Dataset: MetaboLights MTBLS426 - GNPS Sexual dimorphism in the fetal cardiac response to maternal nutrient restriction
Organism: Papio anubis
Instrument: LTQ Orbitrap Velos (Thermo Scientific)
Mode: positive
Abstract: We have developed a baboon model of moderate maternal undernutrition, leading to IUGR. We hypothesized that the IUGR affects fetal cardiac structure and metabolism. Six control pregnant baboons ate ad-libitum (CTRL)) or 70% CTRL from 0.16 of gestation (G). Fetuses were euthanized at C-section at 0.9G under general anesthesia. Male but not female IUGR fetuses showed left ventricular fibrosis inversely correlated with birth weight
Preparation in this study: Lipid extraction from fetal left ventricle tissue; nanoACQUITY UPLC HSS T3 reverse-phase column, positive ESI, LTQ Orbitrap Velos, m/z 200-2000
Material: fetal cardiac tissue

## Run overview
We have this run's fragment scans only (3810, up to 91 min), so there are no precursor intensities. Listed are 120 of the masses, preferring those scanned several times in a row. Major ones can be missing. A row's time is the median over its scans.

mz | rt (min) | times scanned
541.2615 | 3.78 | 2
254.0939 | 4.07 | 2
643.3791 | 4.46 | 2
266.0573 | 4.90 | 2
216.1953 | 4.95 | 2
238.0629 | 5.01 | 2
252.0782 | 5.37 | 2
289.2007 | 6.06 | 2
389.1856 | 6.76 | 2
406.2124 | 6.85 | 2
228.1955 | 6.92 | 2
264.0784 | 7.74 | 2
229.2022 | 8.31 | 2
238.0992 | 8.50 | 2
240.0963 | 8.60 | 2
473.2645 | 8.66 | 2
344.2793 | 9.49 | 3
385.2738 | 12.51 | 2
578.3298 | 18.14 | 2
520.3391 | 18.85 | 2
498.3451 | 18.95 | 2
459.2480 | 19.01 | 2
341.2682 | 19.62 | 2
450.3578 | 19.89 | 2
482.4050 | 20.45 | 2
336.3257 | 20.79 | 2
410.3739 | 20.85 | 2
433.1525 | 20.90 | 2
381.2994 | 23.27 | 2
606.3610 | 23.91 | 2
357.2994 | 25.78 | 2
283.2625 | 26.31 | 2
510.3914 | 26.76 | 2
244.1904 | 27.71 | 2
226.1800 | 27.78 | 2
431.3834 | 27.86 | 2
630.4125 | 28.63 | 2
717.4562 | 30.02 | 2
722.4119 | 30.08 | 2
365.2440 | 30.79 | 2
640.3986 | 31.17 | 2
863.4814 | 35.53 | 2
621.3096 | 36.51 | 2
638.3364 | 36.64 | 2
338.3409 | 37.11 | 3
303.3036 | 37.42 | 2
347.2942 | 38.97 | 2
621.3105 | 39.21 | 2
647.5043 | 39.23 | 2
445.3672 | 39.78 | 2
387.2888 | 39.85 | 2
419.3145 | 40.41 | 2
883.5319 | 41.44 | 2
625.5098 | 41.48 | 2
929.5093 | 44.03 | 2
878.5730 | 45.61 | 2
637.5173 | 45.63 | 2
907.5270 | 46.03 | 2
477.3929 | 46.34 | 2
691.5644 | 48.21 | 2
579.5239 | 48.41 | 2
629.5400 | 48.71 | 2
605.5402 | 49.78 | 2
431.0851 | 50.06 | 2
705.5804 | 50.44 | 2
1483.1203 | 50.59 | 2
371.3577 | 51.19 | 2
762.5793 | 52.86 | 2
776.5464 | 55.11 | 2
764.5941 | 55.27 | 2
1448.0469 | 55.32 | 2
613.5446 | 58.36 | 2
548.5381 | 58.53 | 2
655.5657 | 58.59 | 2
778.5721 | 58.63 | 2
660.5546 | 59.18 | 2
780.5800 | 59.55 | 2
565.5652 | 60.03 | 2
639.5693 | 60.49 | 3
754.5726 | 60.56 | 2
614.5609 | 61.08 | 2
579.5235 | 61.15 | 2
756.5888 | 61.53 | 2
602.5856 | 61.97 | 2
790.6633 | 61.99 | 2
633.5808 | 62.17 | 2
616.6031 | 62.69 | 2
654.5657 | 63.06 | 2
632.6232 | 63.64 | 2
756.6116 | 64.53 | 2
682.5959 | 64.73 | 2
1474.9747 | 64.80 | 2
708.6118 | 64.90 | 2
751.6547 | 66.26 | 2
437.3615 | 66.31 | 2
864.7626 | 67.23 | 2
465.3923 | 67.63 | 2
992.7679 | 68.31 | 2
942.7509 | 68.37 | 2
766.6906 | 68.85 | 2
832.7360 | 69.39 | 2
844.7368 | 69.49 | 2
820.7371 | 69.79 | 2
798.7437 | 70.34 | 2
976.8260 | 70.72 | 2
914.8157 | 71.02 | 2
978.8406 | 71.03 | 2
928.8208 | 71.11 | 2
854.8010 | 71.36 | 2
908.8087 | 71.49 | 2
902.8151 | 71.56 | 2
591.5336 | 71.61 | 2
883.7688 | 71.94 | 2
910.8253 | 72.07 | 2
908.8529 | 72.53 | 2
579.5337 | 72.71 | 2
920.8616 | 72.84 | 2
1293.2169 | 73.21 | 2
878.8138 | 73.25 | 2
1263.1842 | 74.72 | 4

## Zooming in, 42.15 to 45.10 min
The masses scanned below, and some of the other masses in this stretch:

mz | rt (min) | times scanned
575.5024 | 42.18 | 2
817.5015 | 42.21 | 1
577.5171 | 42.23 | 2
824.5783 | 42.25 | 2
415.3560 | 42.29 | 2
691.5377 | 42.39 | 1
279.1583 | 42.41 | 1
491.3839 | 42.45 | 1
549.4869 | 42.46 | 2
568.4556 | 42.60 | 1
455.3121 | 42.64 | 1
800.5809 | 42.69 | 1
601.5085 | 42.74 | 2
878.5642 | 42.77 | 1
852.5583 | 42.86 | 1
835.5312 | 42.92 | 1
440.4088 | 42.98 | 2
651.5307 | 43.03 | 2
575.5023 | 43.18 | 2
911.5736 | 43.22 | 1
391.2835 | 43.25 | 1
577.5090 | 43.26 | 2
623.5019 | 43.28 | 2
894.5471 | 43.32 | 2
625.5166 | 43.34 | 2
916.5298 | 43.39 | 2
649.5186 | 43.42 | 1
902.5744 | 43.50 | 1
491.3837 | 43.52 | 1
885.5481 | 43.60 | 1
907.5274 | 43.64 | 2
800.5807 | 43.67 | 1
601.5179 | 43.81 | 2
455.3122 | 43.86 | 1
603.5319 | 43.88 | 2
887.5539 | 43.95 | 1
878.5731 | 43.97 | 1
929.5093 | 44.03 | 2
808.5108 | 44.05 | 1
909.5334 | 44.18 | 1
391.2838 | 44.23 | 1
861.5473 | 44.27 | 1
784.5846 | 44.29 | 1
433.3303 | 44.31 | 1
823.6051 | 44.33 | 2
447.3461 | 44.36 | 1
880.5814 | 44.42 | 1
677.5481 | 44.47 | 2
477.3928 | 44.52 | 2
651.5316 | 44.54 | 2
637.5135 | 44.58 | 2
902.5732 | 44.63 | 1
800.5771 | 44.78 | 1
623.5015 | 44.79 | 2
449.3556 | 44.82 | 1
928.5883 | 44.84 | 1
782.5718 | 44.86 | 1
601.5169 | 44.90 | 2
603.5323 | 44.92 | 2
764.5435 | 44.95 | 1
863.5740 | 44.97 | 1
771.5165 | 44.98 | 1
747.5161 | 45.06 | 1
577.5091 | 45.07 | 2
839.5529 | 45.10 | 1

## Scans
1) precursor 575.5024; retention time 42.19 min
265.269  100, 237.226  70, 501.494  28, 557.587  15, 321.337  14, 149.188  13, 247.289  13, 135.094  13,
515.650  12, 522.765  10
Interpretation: Composition C37H67O4+; not identified further. A better scan would help confirm this. Much of the strong signal is not assigned to this ion.

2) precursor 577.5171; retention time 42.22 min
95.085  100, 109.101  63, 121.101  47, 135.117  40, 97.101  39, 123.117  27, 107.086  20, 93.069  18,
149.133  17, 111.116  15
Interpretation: C37H69O4+; most likely C37H70O5 as [M+H-H2O]+. No structure assigned. Estimated probability 0.92. Class: Glycerolipids.
Peak formulas, by exact mass: 149.133 C11H17+ | 135.117 C10H15+ | 123.117 C9H15+ | 121.101 C9H13+ | 111.116 C8H15+ | 109.101 C8H13+ | 107.086 C8H11+ | 97.101 C7H13+ | 95.085 C7H11+ | 93.069 C7H9+

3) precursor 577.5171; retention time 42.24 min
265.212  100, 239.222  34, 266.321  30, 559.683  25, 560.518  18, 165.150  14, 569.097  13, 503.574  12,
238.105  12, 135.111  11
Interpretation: Composition C37H69O4+; not identified further. A better scan would help confirm this. Much of the strong signal is not assigned to this ion.

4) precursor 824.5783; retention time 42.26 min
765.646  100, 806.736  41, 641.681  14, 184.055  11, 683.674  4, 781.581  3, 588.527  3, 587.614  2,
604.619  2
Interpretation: Tentative composition C46H83NO9P+. A better scan would help confirm this. Much of the strong signal is not assigned to this ion.

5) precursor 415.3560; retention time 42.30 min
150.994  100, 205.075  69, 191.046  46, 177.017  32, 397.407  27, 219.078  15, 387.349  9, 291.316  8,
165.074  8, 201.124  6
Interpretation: Composition C28H47O2+; not identified further. A better scan would help confirm this. Much of the strong signal is not assigned to this ion.

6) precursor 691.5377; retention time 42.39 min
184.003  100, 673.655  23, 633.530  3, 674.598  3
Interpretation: Tentative formulas, best first: C37H76N2O7P+, score 0.13.

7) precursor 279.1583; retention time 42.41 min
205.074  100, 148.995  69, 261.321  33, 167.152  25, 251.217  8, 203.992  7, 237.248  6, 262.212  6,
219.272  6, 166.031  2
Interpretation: Composition C16H23O4+; not identified further. A better scan would help confirm this. Much of the strong signal is not assigned to this ion.

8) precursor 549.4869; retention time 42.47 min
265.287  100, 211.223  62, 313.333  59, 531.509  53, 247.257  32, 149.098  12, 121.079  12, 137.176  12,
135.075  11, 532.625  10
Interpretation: Composition C35H65O4+; not identified further. A better scan would help confirm this. Much of the strong signal is not assigned to this ion.

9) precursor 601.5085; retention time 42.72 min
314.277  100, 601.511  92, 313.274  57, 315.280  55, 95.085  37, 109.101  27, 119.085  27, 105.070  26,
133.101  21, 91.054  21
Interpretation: Small ions: 133.101 C10H13+, 119.085 C9H11+, 109.101 C8H13+, 105.070 C8H9+, 95.085 C7H11+, 91.054 C7H7+.

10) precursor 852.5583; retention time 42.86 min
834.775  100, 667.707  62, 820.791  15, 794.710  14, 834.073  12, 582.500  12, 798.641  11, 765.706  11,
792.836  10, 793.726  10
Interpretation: Tentative composition C43H83NO13P+. Much of the strong signal is not assigned to this ion.

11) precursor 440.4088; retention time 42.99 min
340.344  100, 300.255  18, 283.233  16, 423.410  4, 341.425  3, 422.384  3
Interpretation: Composition C27H54NO3+; not identified further. A better scan would help confirm this. Much of the strong signal is not assigned to this ion.

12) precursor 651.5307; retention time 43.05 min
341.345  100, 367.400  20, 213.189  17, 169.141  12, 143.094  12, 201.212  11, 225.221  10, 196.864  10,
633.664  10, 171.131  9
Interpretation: Composition C43H71O4+; not identified further. A better scan would help confirm this.

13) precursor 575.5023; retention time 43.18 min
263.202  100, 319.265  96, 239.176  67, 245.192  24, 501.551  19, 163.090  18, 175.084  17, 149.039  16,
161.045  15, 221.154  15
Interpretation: Composition C37H67O4+; not identified further. A better scan would help confirm this.

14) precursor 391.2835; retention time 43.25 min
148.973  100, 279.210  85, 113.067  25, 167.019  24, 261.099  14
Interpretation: C24H39O4+; most likely C24H38O4 as [M+H]+. No structure assigned. Much of the strong signal is not assigned to this ion.

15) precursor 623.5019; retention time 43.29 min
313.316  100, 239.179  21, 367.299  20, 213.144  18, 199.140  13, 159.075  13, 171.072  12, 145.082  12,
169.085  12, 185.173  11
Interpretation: Composition C41H67O4+; not identified further. A better scan would help confirm this. Much of the strong signal is not assigned to this ion.

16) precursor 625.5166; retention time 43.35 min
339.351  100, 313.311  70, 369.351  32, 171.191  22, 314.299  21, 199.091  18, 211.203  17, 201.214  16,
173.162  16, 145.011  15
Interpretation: Tentative composition C41H69O4+. Much of the strong signal is not assigned to this ion.

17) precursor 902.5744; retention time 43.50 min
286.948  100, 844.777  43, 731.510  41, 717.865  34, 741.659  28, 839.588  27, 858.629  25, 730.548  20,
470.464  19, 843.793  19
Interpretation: Tentative composition C47H85NO13P+.

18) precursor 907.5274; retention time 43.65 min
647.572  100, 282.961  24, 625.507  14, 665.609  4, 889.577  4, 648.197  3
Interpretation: C47H81NaO13P+; most likely C47H81O13P as [M+Na]+. No structure assigned. Estimated probability 0.91. Class: Glycerophospholipids. A better scan would help confirm this.
Peak formulas, by exact mass: 647.572 C43H76NaO2+ | 282.961 C8H5NaO8P+

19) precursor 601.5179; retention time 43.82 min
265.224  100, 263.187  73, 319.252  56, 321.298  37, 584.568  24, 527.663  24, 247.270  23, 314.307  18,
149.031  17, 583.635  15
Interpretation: Tentative composition C39H69O4+. A better scan would help confirm this. Much of the strong signal is not assigned to this ion.

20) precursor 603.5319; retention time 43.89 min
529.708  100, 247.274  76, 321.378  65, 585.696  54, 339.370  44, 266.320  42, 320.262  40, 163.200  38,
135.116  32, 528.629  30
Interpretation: Tentative composition C39H71O4+. Much of the strong signal is not assigned to this ion.

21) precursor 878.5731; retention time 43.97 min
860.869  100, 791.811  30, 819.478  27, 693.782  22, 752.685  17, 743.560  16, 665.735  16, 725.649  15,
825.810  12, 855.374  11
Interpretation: Tentative composition C45H85NO13P+. This ion alone may not settle the call. Much of the strong signal is not assigned to this ion.

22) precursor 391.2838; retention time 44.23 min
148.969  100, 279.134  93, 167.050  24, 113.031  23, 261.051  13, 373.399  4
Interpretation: Tentative composition C24H39O4+. A better scan would help confirm this. Much of the strong signal is not assigned to this ion.

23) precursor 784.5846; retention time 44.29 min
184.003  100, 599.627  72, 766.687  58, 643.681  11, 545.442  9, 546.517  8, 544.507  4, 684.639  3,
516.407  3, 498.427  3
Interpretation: A weak lead: PC 36:3, C44H82NO8P, [M+H]+.

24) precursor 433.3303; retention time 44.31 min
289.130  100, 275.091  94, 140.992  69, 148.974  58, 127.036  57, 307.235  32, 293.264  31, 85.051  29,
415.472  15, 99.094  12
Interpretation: Tentative composition C27H45O4+. A better scan would help confirm this. Much of the strong signal is not assigned to this ion.

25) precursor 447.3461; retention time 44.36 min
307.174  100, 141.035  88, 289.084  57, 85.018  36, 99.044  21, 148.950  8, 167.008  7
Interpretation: Tentative composition C28H47O4+. A better scan would help confirm this. Much of the strong signal is not assigned to this ion.

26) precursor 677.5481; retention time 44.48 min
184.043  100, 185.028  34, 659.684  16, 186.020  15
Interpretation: Likely inorganic or metal-containing ion. A better scan would help confirm this. Estimated probability 0.78.

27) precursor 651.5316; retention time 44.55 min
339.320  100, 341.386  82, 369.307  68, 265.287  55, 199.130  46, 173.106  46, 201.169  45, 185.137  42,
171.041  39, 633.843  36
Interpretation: Tentative composition C43H71O4+. A better scan would help confirm this. Much of the strong signal is not assigned to this ion.

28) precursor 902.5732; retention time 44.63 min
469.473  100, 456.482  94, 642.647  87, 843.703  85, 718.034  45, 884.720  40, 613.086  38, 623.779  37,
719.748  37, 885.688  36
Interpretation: Tentative composition C47H85NO13P+. This ion alone may not settle the call. Much of the strong signal is not assigned to this ion.

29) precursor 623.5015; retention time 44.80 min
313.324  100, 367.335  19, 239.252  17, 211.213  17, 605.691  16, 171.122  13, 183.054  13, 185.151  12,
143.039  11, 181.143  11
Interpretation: Composition C41H67O4+; not identified further. A better scan would help confirm this. Much of the strong signal is not assigned to this ion.

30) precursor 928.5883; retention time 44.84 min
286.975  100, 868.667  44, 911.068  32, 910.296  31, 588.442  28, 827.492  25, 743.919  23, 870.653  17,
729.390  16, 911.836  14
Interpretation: Tentative composition C49H87NO13P+.

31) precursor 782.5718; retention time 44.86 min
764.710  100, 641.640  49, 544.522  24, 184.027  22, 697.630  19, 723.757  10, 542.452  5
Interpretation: Tentative composition C44H81NO8P+. A better scan would help confirm this. Much of the strong signal is not assigned to this ion.

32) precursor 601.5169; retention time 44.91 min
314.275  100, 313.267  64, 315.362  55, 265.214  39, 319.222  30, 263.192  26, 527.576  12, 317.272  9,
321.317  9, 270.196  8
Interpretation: Tentative composition C39H69O4+. Much of the strong signal is not assigned to this ion.

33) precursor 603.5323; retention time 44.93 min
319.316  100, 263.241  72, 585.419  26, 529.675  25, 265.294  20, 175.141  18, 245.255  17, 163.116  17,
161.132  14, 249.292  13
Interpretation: Tentative composition C39H71O4+. Much of the strong signal is not assigned to this ion.

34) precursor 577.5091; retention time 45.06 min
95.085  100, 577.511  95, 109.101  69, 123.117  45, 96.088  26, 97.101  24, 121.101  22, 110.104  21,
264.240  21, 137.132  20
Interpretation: Small ions: 137.132 C10H17+, 123.117 C9H15+, 121.101 C9H13+, 109.101 C8H13+, 97.101 C7H13+, 95.085 C7H11+. Tentative formulas, best first: C37H70O2P+, score 0.83.

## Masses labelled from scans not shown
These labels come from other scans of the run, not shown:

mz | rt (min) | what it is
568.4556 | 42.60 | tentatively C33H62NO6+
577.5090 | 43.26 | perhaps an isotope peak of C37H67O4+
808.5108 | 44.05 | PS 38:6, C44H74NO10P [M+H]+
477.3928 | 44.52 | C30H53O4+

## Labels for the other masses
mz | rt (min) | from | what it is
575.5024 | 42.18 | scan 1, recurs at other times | probably C37H67O4+ (the spectrum may be mixed) (perhaps background, or a peak's tail)
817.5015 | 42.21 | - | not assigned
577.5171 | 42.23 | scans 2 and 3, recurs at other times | probably C37H70O5 [M+H-H2O]+ (perhaps background, or a peak's tail)
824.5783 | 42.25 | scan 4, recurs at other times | tentatively C46H83NO9P+ (the spectrum may be mixed) (perhaps background, or a peak's tail)
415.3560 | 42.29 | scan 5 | probably C28H47O2+ (the spectrum may be mixed)
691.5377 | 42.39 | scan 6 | not assigned
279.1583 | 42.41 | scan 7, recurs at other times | probably C16H23O4+ (the spectrum may be mixed) (perhaps background, or a peak's tail)
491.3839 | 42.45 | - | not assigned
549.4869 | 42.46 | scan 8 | probably C35H65O4+ (the spectrum may be mixed)
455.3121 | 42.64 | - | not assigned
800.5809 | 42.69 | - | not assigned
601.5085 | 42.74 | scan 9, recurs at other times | not assigned (perhaps background, or a peak's tail)
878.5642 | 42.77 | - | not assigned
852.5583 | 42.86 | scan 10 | tentatively C43H83NO13P+ (the spectrum may be mixed)
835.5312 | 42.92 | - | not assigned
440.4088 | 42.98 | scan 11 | probably C27H54NO3+ (the spectrum may be mixed)
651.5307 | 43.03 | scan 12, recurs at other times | probably C43H71O4+ (perhaps background, or a peak's tail)
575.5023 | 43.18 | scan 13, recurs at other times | probably C37H67O4+ (perhaps background, or a peak's tail)
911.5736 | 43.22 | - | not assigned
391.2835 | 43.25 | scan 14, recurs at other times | probably C24H38O4 [M+H]+ (the spectrum may be mixed) (perhaps background, or a peak's tail)
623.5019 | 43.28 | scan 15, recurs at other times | probably C41H67O4+ (the spectrum may be mixed) (perhaps background, or a peak's tail)
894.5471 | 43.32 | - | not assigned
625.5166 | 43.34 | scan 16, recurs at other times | tentatively C41H69O4+ (the spectrum may be mixed) (perhaps background, or a peak's tail)
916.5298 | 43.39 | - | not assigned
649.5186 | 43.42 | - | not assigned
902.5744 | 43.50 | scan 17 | tentatively C47H85NO13P+
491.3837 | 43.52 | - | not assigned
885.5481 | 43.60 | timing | probably [M+H]+ of the molecule that gives 907.5274 (C47H81O13P)
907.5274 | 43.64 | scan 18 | probably C47H81O13P [M+Na]+
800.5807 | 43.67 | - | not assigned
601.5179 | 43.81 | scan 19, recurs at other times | tentatively C39H69O4+ (the spectrum may be mixed) (perhaps background, or a peak's tail)
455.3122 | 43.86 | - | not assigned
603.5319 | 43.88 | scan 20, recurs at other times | tentatively C39H71O4+ (the spectrum may be mixed) (perhaps background, or a peak's tail)
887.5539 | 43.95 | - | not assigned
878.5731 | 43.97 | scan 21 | tentatively C45H85NO13P+ (the spectrum may be mixed)
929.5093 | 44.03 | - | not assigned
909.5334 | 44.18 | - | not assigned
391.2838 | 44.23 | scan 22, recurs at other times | tentatively C24H39O4+ (the spectrum may be mixed) (perhaps background, or a peak's tail)
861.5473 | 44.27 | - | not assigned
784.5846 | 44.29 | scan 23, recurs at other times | tentatively PC 36:3, C44H82NO8P [M+H]+ (perhaps background, or a peak's tail)
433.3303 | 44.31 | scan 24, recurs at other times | tentatively C27H45O4+ (the spectrum may be mixed) (perhaps background, or a peak's tail)
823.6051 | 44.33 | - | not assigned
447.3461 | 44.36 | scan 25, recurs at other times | tentatively C28H47O4+ (the spectrum may be mixed) (perhaps background, or a peak's tail)
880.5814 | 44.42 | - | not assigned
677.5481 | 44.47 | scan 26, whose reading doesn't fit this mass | not assigned
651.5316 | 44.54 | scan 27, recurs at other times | tentatively C43H71O4+ (the spectrum may be mixed) (perhaps background, or a peak's tail)
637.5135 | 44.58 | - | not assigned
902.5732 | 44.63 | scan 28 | tentatively C47H85NO13P+ (the spectrum may be mixed)
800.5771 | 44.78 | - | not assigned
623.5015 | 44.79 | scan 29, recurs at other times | probably C41H67O4+ (the spectrum may be mixed) (perhaps background, or a peak's tail)
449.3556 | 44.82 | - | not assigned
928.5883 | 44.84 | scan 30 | tentatively C49H87NO13P+
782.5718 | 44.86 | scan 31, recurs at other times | tentatively C44H81NO8P+ (the spectrum may be mixed) (perhaps background, or a peak's tail)
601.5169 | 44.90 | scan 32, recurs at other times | tentatively C39H69O4+ (the spectrum may be mixed) (perhaps background, or a peak's tail)
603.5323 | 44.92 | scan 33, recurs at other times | tentatively C39H71O4+ (the spectrum may be mixed) (perhaps background, or a peak's tail)
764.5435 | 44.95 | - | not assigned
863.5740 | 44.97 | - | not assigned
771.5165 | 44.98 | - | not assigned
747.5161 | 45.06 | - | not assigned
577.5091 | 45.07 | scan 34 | not assigned
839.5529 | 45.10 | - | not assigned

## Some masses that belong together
- At 43.64 min, 2 masses probably come from one molecule, C47H81O13P: 907.5274 [M+Na]+ and 885.5481 [M+H]+.